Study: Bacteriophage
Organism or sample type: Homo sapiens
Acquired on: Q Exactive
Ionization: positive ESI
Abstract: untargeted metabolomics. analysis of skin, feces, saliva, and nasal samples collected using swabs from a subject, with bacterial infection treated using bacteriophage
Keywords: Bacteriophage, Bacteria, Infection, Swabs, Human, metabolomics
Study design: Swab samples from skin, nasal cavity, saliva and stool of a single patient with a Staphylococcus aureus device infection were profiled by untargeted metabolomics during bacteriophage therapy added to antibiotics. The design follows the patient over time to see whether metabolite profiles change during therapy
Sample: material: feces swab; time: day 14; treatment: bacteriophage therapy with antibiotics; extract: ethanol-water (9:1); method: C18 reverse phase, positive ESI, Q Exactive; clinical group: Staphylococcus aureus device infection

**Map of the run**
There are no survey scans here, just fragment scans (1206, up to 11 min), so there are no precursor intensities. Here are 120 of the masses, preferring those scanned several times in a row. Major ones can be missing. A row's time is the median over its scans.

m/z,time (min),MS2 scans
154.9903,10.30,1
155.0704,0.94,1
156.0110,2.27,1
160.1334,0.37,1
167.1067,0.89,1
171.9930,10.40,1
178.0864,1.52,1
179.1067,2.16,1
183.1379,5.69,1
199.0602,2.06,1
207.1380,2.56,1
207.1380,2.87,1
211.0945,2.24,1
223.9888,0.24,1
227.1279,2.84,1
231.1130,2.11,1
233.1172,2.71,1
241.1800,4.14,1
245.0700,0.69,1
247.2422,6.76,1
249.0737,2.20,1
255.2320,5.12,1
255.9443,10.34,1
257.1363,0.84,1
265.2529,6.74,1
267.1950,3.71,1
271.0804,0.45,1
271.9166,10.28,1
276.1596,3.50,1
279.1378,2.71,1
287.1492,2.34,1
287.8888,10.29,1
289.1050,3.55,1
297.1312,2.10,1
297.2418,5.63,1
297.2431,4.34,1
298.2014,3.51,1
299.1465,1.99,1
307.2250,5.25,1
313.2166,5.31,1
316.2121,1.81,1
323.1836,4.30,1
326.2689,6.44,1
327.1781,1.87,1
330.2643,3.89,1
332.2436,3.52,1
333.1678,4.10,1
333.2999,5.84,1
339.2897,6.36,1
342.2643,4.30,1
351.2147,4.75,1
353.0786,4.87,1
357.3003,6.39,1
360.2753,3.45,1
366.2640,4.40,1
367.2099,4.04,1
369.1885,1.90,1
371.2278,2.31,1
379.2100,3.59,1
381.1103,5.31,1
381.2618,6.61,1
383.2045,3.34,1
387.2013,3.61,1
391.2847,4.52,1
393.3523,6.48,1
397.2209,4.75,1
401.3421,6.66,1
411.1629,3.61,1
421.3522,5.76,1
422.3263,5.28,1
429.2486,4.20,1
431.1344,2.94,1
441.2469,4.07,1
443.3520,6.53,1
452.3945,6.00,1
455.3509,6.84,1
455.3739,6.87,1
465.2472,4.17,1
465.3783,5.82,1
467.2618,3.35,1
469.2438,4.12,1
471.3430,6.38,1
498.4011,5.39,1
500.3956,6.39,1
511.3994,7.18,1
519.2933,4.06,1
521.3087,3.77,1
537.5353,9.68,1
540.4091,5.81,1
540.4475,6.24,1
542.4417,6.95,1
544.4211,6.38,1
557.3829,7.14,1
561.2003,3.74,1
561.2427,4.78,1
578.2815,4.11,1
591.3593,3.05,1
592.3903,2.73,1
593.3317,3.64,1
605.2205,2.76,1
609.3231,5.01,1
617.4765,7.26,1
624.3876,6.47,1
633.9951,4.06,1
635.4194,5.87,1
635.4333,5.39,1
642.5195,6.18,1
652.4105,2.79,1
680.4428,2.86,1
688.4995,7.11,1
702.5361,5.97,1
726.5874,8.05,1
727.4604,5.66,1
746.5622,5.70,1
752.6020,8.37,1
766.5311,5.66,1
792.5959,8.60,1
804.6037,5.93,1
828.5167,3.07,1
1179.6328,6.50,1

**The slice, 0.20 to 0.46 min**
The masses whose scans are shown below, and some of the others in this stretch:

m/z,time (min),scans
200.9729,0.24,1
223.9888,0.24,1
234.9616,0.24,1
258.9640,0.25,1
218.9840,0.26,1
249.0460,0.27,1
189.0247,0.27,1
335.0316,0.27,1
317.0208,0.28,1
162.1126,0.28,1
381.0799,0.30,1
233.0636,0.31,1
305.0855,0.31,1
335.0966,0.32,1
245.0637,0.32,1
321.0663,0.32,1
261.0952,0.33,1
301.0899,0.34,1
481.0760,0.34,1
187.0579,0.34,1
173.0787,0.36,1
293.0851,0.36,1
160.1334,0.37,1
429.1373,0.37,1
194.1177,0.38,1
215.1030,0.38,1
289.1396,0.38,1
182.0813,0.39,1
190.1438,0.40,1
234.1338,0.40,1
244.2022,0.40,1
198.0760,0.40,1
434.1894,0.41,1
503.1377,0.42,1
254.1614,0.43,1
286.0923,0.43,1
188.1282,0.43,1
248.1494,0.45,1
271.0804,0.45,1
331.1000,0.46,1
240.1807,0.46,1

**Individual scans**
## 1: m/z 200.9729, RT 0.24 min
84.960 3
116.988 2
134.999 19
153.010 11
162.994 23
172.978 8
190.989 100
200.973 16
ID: Reads as calcium adduct ion (CaC8H3NO3+). (p = 0.93)

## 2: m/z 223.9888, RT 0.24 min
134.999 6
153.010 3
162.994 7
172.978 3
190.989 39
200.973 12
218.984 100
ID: Reads as metal adduct ion. (p = 0.58)

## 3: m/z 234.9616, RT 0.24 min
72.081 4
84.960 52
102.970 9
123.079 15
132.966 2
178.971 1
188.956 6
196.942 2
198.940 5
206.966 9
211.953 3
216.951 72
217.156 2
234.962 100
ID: Reads as inorganic or metal-containing ion. (p = 0.80)

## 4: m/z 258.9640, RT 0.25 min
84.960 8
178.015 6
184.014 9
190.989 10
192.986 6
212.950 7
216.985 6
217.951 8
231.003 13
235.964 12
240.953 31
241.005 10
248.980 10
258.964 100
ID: Reads as inorganic or metal-containing ion. This scan alone may not settle the call. (p = 0.77)

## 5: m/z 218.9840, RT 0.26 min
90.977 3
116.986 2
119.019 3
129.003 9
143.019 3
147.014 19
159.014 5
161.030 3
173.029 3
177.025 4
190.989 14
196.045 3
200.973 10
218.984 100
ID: Reads as inorganic or metal-containing ion. This scan alone may not settle the call. (p = 0.78)

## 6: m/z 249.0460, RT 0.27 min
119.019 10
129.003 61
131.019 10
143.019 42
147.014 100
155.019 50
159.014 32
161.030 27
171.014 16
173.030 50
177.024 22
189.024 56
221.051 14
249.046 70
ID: Neutral losses: CO to 221.051, C2H4O2 to 189.024. No formula scored well. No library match.

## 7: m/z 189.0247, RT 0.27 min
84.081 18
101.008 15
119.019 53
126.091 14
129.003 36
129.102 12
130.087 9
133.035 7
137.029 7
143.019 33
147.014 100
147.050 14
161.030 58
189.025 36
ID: Neutral losses: CO to 161.030, C2H2O to 147.014, CH2O2 to 143.019, C2H4O2 to 129.003. No formula scored well. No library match.

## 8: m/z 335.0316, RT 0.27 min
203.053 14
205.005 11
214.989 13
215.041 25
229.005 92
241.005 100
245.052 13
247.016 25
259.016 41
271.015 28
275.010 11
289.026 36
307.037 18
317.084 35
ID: Neutral losses: CO to 307.037, CH2O2 to 289.026, C2H4O2 to 275.010, CH2O2 + H2O to 271.015. Candidate ion formulas, none certain: C15H12O7P+, score 0.85. Assuming C15H12O7P+: assigned ions: 307.037 C14H12O6P+, 289.026 C14H10O5P+, 275.010 C13H8O5P+, 271.015 C14H8O4P+, 259.016 C13H8O4P+, 247.016 C12H8O4P+, 205.005 C10H6O3P+. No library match.

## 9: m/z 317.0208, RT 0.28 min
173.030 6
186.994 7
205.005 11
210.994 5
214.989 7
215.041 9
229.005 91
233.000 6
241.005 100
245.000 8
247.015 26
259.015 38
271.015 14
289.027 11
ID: Reads as metal adduct ion. (p = 0.79)

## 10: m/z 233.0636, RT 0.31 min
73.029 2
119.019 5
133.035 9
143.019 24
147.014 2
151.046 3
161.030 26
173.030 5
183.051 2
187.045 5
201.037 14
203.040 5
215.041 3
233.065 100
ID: Likely formula C7H14O7 ([M+Na]+, ion C7H14NaO7+).

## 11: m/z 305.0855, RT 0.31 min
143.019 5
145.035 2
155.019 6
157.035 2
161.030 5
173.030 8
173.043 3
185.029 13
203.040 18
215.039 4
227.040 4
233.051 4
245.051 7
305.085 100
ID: Neutral losses: C5H8O4 to 173.043. No formula scored well. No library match.

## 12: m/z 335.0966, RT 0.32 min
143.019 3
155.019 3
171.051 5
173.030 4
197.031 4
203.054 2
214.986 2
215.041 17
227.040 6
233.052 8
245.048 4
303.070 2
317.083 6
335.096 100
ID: Neutral losses: CH4O to 303.070, C5H8O4 to 203.054. Candidate ion formulas, none certain: C12H16N4NaO6+, score 0.18. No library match.

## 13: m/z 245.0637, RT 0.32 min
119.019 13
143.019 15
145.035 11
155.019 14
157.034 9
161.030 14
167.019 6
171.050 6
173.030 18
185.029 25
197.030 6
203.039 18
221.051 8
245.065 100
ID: No formula scored well. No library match.

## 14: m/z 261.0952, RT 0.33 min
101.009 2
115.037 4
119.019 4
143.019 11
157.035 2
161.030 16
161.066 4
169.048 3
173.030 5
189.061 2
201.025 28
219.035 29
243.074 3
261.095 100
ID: Neutral losses: C6H10O4 to 115.037. No formula scored well. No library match.

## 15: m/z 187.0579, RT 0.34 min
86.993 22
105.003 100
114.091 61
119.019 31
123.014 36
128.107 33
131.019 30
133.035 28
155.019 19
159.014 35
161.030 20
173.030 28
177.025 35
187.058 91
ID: No formula scored well. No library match.

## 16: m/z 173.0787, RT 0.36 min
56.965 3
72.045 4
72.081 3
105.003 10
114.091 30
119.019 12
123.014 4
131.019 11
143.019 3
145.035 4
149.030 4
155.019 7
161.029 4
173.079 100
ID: Best ion formula, uncertain: C6H14NaO4+. This scan alone may not settle the call.

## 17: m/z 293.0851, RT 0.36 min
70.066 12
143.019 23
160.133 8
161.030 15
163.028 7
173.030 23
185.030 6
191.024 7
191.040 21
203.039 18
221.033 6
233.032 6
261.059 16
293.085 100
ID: Neutral losses: CH4O to 261.059. By mass alone: 70.066 C4H8N+. Often a marker: 70.066 (proline immonium); isomers are possible. No formula scored well. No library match.

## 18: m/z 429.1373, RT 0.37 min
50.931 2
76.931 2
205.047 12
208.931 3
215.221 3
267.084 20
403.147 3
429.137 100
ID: Ion formula C17H26NaO11+; adduct and structure open. (p = 0.90).
Annotated peaks: 205.047 C9H10NaO4+; 267.084 C11H16NaO6+; 429.137 C17H26NaO11+ (precursor)

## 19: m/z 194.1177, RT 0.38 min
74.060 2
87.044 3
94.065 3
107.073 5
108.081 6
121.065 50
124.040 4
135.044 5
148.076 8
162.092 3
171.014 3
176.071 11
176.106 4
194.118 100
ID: Likely formula C11H15NO2 ([M+H]+, ion C11H16NO2+). (p = 0.78).
Candidates for C11H15NO2 [M+H]+, with the chance of each: 1-[2-(4-hydroxyphenyl)ethylamino]propan-2-one, CC(=O)CNCCc1ccc(O)cc1 6%; N-[2-(4-hydroxyphenyl)ethyl]-N-methylacetamide, CC(=O)N(C)CCc1ccc(O)cc1 5%; none of these 89%
Annotated peaks: 74.060 C3H8NO+; 87.044 C4H7O2+; 94.065 C6H8N+; 108.081 C7H10N+; 121.065 C8H9O+; 124.040 C6H6NO2+; 135.044 C8H7O2+; 148.076 C9H10NO+; 162.092 C10H12NO+; 176.106 C11H14NO+; 194.118 C11H16NO2+ (precursor)

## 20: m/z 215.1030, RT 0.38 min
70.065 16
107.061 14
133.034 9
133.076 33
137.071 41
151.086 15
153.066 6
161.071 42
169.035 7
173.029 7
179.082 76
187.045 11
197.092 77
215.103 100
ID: Likely formula C9H14N2O4 ([M+H]+, ion C9H15N2O4+). (p = 0.96).
Annotated peaks: 70.065 C4H8N+; 107.061 C6H7N2+; 133.076 C8H9N2+; 137.071 C7H9N2O+; 151.086 C8H11N2O+; 153.066 C7H9N2O2+; 161.071 C9H9N2O+; 179.082 C9H11N2O2+; 197.092 C9H13N2O3+; 215.103 C9H15N2O4+ (precursor)

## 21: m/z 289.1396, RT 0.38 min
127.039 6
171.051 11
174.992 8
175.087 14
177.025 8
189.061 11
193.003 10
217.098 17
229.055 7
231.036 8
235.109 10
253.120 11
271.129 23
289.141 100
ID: Ion formula C12H21N2O6+; adduct and structure open.

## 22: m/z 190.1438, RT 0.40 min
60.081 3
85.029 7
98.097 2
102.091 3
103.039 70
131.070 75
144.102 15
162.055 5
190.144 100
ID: Likely [(2R)-4-ethoxy-2-hydroxy-4-oxobutyl]-trimethylazanium, CCOC(=O)CC(O)C[N+](C)(C)C (C9H20NO3, [M]+). (p = 0.71).
Candidates for C9H20NO3 [M]+, with the chance of each: [(2R)-4-ethoxy-2-hydroxy-4-oxobutyl]-trimethylazanium, CCOC(=O)CC(O)C[N+](C)(C)C 71%; none of these 29%
Annotated peaks: 60.081 C3H10N+ protonated trimethylamine; 85.029 C4H5O2+ acylcarnitine marker; 103.039 C4H7O3+; 131.070 C6H11O3+; 144.102 C7H14NO2+; 190.144 C9H20NO3+ (precursor)

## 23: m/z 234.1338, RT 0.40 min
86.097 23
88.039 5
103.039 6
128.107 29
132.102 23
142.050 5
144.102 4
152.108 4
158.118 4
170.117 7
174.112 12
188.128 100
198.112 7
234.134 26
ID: Likely formula C10H19NO5 ([M+H]+, ion C10H20NO5+). (p = 0.97). Likely class: Carboxylic acids and derivatives.
Candidates for C10H19NO5 [M+H]+, with the chance of each: CC(C)CC(NCC(O)CC(=O)O)C(=O)O (in silico) 16%; CC(C)CC(NCCC(O)C(=O)O)C(=O)O 11%; none of these 73%
Annotated peaks: 86.097 C5H12N+; 88.039 C3H6NO2+; 103.039 C4H7O3+; 128.107 C7H14NO+; 132.102 C6H14NO2+; 158.118 C8H16NO2+; 170.117 C9H16NO2+; 174.112 C8H16NO3+; 188.128 C9H18NO3+; 198.112 C10H16NO3+; 234.134 C10H20NO5+ (precursor)

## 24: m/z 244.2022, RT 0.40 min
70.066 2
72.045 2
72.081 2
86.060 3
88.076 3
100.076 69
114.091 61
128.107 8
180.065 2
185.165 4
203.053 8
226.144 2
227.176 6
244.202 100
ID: Ion formula C12H26N3O2+; adduct and structure open. (p = 1.00). Likely class: Carboxylic acids and derivatives.
Annotated peaks: 86.060 C4H8NO+; 88.076 C4H10NO+; 100.076 C5H10NO+; 114.091 C6H12NO+; 128.107 C7H14NO+; 185.165 C10H21N2O+; 227.176 C12H23N2O2+; 244.202 C12H26N3O2+ (precursor)

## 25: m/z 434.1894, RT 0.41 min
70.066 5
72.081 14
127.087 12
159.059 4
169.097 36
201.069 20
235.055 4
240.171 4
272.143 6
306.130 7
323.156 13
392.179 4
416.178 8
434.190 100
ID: Likely formula C17H31N5O4S2 ([M+H]+, ion C17H32N5O4S2+). (p = 0.86).
Annotated peaks: 70.066 C4H8N+; 72.081 C4H10N+; 127.087 C6H11N2O+; 159.059 C6H11N2OS+; 169.097 C8H13N2O2+; 240.171 C12H22N3O2+; 272.143 C12H22N3O2S+; 306.130 C12H24N3O2S2+; 323.156 C12H27N4O2S2+; 392.179 C15H30N5O3S2+; 416.178 C17H30N5O3S2+; 434.190 C17H32N5O4S2+ (precursor)

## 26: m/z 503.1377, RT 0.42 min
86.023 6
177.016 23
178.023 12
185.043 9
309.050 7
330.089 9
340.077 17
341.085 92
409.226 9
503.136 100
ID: Likely formula C19H28O14 ([M+Na]+, ion C19H28NaO14+). (p = 0.97). Likely class: Organooxygen compounds.
Candidates for C19H28O14 [M+Na]+, with the chance of each: COc1cc(O)cc(OC2OC(CO)C(O)C(O)C2O)c1OC1OC(CO)C(O)C(O)C1O (in silico) 11%; COc1c(OC2OC(CO)C(O)C(O)C2O)ccc(OC2OC(CO)C(O)C(O)C2O)c1O (in silico) 4%; COc1cc(OC2OC(CO)C(O)C(O)C2O)cc(O)c1OC1OC(CO)C(O)C(O)C1O (in silico) 4%; none of these 81%
Annotated peaks: 177.016 C7H6NaO4+; 178.023 C7H7NaO4+•; 185.043 C6H10NaO5+; 340.077 C13H17NaO9+•; 341.085 C13H18NaO9+; 503.136 C19H28NaO14+ (precursor)

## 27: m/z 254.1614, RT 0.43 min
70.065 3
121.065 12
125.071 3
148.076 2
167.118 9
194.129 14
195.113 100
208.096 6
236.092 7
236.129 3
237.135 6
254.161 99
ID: [M+H]+ of C11H19N5O2; a weak lead is Verpacamide A, NC(N)=NCCCC1NC(=O)C2CCCN2C1=O or something close to it. (p = 0.58). Likely class: Carboxylic acids and derivatives.
Annotated peaks: 121.065 C8H9O+; 167.118 C9H15N2O+; 194.129 C10H16N3O+; 195.113 C10H15N2O2+; 237.135 C11H17N4O2+; 254.161 C11H20N5O2+ (precursor)

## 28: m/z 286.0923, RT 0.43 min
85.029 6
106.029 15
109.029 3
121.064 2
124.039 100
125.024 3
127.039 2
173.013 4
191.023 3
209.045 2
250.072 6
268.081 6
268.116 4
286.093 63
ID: Ion formula C12H16NO7+; adduct and structure open. (p = 1.00).
Candidates, with the chance of each: Buchananine, O=C(OCC1OC(O)C(O)C(O)C1O)c1cccnc1 as [M+H]+ 25%; O=CC(O)C(O)C(O)C(O)COC(=O)c1ccncc1 as [M+H]+ 6%; O=CC(O)C(O)C(O)C(O)COC(=O)c1cccnc1 as [M+H]+ 5%; N-Glucosylnicotinate, O=C(O)c1ccc[n+](C2OC(CO)C(O)C(O)C2O)c1 as [M]+ 3%; none of these 61%
Annotated peaks: 85.029 C4H5O2+; 106.029 C6H4NO+; 124.039 C6H6NO2+; 250.072 C12H12NO5+; 268.081 C12H14NO6+; 286.093 C12H16NO7+ (precursor)

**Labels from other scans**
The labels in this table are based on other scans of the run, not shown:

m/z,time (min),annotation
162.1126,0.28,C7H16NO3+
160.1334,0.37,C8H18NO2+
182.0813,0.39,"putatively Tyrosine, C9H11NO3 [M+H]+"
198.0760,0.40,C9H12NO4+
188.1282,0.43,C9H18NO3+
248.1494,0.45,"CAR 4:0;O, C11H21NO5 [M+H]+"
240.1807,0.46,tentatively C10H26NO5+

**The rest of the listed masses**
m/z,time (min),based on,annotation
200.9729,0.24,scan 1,probably a calcium adduct ion
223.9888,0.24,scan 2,probably a metal adduct ion
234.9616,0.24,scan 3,probably an inorganic or metal-containing ion
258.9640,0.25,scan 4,probably an inorganic or metal-containing ion
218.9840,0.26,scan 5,probably an inorganic or metal-containing ion
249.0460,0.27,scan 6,unknown
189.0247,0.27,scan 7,unknown
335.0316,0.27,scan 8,unknown
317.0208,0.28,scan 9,probably a metal adduct ion
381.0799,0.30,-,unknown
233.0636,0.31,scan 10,probably C7H14O7 [M+Na]+
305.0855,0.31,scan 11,unknown
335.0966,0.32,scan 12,unknown
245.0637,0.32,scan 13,unknown
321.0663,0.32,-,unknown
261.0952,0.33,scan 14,unknown
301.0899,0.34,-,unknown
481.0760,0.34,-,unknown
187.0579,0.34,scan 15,unknown
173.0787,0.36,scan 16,tentatively C6H14NaO4+
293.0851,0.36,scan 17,unknown
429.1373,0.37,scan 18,C17H26NaO11+
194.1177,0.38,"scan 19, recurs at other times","probably C11H15NO2 [M+H]+ (perhaps background, or a peak's tail)"
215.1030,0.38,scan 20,probably C9H14N2O4 [M+H]+
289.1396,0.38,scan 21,probably C12H21N2O6+
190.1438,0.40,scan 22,"likely [(2R)-4-ethoxy-2-hydroxy-4-oxobutyl]-trimethylazanium, C9H20NO3 [M]+"
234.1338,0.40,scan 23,probably C10H19NO5 [M+H]+
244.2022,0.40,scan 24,C12H26N3O2+
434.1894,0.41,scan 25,probably C17H31N5O4S2 [M+H]+
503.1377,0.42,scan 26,probably C19H28O14 [M+Na]+
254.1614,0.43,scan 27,"tentatively Verpacamide A or an isomer, C11H19N5O2 [M+H]+"
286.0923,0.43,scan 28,C12H16NO7+
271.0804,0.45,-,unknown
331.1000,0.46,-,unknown